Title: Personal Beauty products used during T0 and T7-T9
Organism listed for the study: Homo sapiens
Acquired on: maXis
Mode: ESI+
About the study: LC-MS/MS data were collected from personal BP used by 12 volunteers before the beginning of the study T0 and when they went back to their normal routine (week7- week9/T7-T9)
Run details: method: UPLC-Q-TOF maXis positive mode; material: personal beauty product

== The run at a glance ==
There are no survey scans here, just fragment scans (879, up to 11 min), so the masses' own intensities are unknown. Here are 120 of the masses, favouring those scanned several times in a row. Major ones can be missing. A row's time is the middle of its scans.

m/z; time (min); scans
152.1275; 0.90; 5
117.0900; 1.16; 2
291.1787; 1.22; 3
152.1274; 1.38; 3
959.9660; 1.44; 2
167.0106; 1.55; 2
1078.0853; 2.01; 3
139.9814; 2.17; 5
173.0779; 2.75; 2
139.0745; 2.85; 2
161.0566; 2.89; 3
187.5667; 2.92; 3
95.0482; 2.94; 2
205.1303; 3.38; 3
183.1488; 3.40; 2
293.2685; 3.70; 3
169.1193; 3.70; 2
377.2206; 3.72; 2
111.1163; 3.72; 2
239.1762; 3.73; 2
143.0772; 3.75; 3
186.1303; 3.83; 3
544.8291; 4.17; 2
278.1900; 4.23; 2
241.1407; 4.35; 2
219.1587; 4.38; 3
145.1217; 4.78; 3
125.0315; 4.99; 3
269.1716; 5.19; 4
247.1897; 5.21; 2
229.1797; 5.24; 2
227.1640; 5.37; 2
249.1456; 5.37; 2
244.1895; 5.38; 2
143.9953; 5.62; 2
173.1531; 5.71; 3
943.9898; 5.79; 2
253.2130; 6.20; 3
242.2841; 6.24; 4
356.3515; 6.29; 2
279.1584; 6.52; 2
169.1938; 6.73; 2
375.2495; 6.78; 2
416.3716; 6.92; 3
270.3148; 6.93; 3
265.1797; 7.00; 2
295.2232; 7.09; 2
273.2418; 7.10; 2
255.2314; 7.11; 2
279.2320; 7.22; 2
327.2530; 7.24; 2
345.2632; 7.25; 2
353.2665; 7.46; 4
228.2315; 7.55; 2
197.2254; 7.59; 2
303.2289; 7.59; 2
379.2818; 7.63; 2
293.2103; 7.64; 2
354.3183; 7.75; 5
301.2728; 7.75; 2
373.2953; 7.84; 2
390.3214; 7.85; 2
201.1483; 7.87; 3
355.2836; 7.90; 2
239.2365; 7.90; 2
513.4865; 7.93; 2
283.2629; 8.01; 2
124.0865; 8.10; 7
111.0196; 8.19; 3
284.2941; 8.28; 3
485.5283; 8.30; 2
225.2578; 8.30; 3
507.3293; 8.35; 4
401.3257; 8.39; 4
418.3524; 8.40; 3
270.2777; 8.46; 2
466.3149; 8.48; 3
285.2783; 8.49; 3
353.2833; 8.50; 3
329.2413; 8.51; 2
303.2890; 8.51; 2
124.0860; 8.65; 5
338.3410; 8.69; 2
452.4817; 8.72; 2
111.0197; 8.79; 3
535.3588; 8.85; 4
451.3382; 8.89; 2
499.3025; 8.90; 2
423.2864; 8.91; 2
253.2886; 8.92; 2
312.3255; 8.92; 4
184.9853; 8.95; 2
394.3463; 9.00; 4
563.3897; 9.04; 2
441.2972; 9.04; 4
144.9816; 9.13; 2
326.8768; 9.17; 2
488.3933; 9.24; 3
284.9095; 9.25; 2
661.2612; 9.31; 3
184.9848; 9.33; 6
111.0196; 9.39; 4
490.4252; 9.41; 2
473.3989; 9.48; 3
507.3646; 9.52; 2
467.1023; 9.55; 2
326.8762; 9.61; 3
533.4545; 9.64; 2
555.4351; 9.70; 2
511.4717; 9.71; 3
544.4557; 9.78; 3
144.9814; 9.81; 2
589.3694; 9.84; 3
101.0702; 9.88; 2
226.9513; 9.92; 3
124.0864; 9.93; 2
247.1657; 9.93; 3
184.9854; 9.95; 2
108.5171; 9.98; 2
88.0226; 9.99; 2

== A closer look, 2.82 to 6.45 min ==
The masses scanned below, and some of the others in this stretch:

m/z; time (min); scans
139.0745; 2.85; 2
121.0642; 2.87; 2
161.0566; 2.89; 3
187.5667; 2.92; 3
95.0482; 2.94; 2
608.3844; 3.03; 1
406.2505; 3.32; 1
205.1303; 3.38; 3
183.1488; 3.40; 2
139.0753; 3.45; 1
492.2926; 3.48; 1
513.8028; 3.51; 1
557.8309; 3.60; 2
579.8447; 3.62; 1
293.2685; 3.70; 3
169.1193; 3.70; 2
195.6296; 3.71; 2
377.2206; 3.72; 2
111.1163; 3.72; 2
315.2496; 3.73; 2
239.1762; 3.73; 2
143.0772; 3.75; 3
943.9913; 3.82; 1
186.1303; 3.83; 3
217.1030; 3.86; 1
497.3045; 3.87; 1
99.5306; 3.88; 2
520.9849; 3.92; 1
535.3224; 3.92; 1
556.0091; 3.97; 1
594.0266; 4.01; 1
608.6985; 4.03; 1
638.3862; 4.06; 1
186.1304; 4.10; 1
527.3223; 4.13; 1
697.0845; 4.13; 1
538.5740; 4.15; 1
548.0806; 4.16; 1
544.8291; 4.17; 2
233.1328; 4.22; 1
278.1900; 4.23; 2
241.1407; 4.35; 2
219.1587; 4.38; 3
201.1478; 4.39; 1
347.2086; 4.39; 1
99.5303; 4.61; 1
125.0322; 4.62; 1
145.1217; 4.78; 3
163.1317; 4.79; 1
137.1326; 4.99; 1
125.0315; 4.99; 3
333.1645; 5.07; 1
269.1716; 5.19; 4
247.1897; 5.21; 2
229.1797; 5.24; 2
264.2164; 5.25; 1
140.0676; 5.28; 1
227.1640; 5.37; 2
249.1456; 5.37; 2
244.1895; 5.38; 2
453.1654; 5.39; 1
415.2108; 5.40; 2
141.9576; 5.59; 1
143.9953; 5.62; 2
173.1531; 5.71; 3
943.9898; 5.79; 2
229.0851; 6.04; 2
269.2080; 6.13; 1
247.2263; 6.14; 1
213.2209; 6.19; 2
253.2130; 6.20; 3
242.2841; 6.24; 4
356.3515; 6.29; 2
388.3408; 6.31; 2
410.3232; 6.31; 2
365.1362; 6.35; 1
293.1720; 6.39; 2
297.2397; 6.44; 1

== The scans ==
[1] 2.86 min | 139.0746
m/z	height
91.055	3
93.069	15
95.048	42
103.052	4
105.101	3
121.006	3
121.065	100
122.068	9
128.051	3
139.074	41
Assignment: Likely formula C8H10O2 ([M+H]+, ion C8H11O2+). This scan alone may not settle the call.
Chance of each structure for C8H10O2 [M+H]+:
  Anisyl alcohol, COc1ccc(CO)cc1 10%
  none of these 90%
Fragment ions:
  93.069: C7H9+
  95.048: C6H7O+
  121.065: C8H9O+
  139.074: C8H11O2+ precursor

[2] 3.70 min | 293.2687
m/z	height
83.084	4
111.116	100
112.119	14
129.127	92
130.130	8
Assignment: Ion formula C16H37O4+; adduct and structure open.
Fragment ions:
  111.116: C8H15+
  129.127: C8H17O+

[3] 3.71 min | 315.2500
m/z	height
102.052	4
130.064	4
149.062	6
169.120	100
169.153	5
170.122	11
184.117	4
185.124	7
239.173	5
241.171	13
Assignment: Ion formula C16H36NaO4+; adduct and structure open. Another ion of the same compound would help confirm this.
Fragment ions:
  169.120: C8H18NaO2+

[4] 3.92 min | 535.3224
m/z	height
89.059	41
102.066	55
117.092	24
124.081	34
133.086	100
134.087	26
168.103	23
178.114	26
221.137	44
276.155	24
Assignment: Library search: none. No formula scored well. Small ions: 117.092 C6H13O2+, 89.059 C4H9O2+.

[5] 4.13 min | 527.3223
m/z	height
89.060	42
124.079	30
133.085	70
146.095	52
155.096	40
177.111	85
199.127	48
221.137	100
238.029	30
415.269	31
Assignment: Tentative composition C28H47O9+. Some main peaks are unassigned, so the spectrum may be mixed.

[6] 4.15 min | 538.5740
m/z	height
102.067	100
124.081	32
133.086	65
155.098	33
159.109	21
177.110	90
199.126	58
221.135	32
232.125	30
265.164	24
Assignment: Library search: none. No formula scored well.

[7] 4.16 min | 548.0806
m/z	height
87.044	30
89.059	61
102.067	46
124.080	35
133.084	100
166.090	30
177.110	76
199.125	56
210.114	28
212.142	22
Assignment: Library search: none. No formula scored well. Small ions: 89.059 C4H9O2+, 87.044 C4H7O2+.

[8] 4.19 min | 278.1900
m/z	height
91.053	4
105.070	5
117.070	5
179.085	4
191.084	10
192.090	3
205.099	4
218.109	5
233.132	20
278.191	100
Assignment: Ion formula C20H24N+; adduct and structure open. Likely class: Dibenzocycloheptenes.
Fragment ions:
  91.053: C7H7+
  105.070: C8H9+
  117.070: C9H9+
  179.085: C14H11+
  191.084: C15H11+
  233.132: C18H17+
  278.191: C20H24N+ precursor

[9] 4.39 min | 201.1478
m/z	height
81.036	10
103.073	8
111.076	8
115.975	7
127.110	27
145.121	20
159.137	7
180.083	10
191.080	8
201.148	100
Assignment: Tentative composition C11H21O3+. Another ion of the same compound would help confirm this.

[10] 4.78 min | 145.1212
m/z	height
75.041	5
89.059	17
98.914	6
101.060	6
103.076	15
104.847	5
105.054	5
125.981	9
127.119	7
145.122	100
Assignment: Ion formula C8H17O2+; adduct and structure open. This scan alone may not settle the call.

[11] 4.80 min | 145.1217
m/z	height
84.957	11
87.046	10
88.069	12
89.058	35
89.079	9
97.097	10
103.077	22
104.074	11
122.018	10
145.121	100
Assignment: Ion formula C8H17O2+; adduct and structure open. This scan alone may not settle the call.

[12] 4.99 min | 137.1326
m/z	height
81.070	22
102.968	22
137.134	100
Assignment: Ion formula C10H17+; adduct and structure open. This scan alone may not settle the call.

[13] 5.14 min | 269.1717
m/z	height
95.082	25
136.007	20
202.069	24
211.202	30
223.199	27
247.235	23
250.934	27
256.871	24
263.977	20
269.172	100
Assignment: Tentative composition C13H26NaO4+. Another ion of the same compound would help confirm this. Some main peaks are unassigned, so the spectrum may be mixed.

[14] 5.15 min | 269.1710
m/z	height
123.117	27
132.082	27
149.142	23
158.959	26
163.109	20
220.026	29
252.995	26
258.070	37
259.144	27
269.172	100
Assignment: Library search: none. No formula scored well.

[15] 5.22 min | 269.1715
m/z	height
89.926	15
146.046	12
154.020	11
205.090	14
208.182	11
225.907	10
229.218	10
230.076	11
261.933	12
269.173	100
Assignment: Ion formula C13H26NaO4+; adduct and structure open. Another ion of the same compound would help confirm this.

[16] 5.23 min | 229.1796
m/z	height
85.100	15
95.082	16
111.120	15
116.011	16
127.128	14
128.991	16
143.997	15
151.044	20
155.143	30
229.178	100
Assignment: Tentative composition C13H25O3+.

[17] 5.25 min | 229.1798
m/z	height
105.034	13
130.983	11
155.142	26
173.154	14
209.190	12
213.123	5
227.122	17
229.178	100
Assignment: Tentative composition C13H25O3+.

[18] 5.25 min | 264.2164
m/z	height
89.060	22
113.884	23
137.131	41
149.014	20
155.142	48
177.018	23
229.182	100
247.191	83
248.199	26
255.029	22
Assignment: Ion formula C13H30NO4+; adduct and structure open.

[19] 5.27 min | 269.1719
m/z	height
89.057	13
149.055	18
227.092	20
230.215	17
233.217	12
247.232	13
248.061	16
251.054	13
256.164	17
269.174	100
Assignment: Ion formula C13H26NaO4+; adduct and structure open. Another ion of the same compound would help confirm this.

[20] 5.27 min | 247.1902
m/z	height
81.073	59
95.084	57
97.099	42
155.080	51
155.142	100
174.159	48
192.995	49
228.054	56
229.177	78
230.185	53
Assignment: A weak lead: MG 10:0, C13H26O4, [M+H]+. Some main peaks are unassigned, so the spectrum may be mixed.

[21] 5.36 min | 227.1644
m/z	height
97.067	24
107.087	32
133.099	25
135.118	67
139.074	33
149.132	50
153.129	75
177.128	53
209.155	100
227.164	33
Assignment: Ion formula C13H23O3+; adduct and structure open.

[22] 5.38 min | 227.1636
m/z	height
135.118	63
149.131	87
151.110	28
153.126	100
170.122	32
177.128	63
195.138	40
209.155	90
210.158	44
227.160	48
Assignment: Ion formula C13H23O3+; adduct and structure open.
Chance of each structure for C13H22O3 [M+H]+:
  Methyl dihydrojasmonate, CCCCCC1C(=O)CCC1CC(=O)OC 25%
  Methyl cucurbate, CCC=CCC1C(O)CCC1CC(=O)OC 6%
  methyl 2-[2-(3-methylbutyl)-3-oxocyclopentyl]acetate, COC(=O)CC1CCC(=O)C1CCC(C)C 5%
  none of these 64%
Fragment ions:
  135.118: C10H15+
  149.131: C11H17+
  153.126: C10H17O+
  177.128: C12H17O+
  195.138: C12H19O2+
  209.155: C13H21O2+

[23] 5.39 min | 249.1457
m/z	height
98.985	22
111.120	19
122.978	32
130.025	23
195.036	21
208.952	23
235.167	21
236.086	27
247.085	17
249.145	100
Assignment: Ion formula C13H22NaO3+; adduct and structure open. Another ion of the same compound would help confirm this.

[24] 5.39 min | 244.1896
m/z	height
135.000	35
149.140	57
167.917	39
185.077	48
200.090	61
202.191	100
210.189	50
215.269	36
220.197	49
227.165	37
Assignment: Ion formula C13H26NO3+; adduct and structure open. This scan alone may not settle the call. Some main peaks are unassigned, so the spectrum may be mixed.

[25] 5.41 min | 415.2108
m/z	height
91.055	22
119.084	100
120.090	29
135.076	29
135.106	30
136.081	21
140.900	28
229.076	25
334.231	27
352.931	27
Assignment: Tentative composition C24H31O6+. Some main peaks are unassigned, so the spectrum may be mixed.

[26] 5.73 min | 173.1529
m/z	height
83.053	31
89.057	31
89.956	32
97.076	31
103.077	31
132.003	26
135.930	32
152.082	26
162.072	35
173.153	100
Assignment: Ion formula C10H21O2+; adduct and structure open. This scan alone may not settle the call. Some main peaks are unassigned, so the spectrum may be mixed.

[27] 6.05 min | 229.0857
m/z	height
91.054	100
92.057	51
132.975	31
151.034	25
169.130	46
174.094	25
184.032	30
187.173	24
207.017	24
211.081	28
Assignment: Tentative composition C14H13O3+. Some main peaks are unassigned, so the spectrum may be mixed.

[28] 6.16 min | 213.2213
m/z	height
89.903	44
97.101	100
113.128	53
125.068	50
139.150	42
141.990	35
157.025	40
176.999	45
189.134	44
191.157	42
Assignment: Tentative composition C14H29O+. Some main peaks are unassigned, so the spectrum may be mixed.

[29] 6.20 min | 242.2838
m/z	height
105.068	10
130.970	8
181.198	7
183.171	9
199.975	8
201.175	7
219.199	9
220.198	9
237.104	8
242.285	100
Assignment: Tentative composition C16H36N+. This scan alone may not settle the call.

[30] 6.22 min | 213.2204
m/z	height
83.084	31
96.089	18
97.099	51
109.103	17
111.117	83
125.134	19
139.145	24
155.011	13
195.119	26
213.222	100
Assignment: Tentative composition C14H29O+. Some main peaks are unassigned, so the spectrum may be mixed.

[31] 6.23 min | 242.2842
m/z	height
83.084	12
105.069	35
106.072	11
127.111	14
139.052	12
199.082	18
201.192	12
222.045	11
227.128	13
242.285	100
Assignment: Tentative composition C16H36N+.

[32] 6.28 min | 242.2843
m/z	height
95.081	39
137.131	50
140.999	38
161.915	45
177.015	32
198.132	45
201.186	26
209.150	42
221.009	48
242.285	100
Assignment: Tentative composition C16H36N+. Some main peaks are unassigned, so the spectrum may be mixed.

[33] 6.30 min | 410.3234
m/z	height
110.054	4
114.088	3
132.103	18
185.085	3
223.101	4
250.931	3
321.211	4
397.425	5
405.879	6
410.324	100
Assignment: Tentative composition C22H45NNaO4+. This scan alone may not settle the call.

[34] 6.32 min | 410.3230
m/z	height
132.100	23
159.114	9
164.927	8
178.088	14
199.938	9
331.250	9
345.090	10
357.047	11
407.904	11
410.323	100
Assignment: Tentative composition C22H45NNaO4+. This scan alone may not settle the call.

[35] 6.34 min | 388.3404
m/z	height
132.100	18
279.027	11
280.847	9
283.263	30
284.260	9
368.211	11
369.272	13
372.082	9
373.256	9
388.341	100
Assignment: Ion formula C22H46NO4+; adduct and structure open. This scan alone may not settle the call.

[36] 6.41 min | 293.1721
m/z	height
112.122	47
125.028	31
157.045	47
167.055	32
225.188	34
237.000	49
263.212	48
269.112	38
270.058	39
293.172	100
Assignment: Tentative composition C15H26NaO4+. Another ion of the same compound would help confirm this. Some main peaks are unassigned, so the spectrum may be mixed.

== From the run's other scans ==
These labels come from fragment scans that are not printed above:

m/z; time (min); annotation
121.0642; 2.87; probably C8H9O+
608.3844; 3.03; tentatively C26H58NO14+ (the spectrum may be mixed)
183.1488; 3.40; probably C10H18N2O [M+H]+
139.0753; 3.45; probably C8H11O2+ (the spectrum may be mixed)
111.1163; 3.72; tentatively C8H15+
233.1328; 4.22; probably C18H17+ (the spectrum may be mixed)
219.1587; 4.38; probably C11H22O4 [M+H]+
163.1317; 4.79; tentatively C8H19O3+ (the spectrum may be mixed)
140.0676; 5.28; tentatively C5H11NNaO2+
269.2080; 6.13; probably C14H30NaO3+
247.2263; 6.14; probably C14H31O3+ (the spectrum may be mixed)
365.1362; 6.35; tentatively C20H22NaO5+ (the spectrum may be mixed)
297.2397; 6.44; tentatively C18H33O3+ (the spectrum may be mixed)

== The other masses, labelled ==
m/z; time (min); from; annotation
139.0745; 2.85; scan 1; probably C8H10O2 [M+H]+
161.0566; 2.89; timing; probably [M+Na]+ of the molecule that gives 139.0745 (C8H10O2)
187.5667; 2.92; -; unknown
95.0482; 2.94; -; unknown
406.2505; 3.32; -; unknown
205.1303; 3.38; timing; probably [M+Na]+ of the molecule that gives 183.1488 (C10H18N2O)
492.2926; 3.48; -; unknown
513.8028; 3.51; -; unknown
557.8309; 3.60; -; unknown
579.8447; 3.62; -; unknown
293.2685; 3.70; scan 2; C16H37O4+
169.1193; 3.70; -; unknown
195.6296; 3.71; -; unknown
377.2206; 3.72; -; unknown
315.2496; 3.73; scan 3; probably C16H36NaO4+
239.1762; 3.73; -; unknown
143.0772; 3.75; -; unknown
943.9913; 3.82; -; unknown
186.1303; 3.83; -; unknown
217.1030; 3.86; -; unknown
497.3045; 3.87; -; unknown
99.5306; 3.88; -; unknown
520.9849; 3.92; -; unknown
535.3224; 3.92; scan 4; unknown
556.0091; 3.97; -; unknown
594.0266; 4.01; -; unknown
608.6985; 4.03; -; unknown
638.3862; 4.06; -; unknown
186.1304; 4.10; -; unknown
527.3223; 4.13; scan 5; tentatively C28H47O9+ (the spectrum may be mixed)
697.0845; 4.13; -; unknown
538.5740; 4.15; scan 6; unknown
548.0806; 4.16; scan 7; unknown
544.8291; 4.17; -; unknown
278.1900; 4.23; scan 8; C20H24N+
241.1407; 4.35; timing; probably [M+Na]+ of the molecule that gives 219.1587 (C11H22O4)
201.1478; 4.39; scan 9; tentatively C11H21O3+
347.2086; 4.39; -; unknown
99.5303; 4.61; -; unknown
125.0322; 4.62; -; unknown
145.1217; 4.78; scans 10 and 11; probably C8H17O2+
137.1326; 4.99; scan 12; probably C10H17+
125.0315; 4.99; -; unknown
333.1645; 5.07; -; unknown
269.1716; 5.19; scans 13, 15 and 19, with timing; probably [M+Na]+ of the molecule that gives 247.1897 (tentatively MG 10:0)
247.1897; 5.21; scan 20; tentatively MG 10:0, C13H26O4 [M+H]+ (the spectrum may be mixed)
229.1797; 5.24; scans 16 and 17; tentatively C13H25O3+
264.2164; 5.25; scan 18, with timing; probably [M+NH4]+ of the molecule that gives 247.1897 (tentatively MG 10:0)
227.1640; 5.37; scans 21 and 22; probably C13H23O3+
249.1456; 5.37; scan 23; probably C13H22NaO3+
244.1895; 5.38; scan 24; probably C13H26NO3+ (the spectrum may be mixed)
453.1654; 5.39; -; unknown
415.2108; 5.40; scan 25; tentatively C24H31O6+ (the spectrum may be mixed)
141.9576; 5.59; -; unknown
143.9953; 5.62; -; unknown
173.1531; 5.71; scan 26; probably C10H21O2+ (the spectrum may be mixed)
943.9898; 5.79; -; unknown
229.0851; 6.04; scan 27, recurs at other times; tentatively C14H13O3+ (the spectrum may be mixed) (perhaps background, or a peak's tail)
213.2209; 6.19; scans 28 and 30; tentatively C14H29O+ (the spectrum may be mixed)
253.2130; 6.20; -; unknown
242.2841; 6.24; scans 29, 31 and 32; tentatively C16H36N+
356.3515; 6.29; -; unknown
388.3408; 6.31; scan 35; probably C22H46NO4+
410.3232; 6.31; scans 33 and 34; tentatively C22H45NNaO4+
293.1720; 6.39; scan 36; tentatively C15H26NaO4+ (the spectrum may be mixed)

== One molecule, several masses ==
- At 2.85 min, 2 masses probably come from one molecule, C8H10O2: 139.0745 [M+H]+ and 161.0566 [M+Na]+.
- At 3.40 min, 2 masses probably come from one molecule, C10H18N2O: 183.1488 [M+H]+ and 205.1303 [M+Na]+.
- At 4.38 min, 2 masses probably come from one molecule, C11H22O4: 219.1587 [M+H]+ and 241.1407 [M+Na]+.
- At 5.21 min, 3 masses probably come from one molecule, tentatively MG 10:0 (C13H26O4): 247.1897 [M+H]+, 269.1716 [M+Na]+ and 264.2164 [M+NH4]+.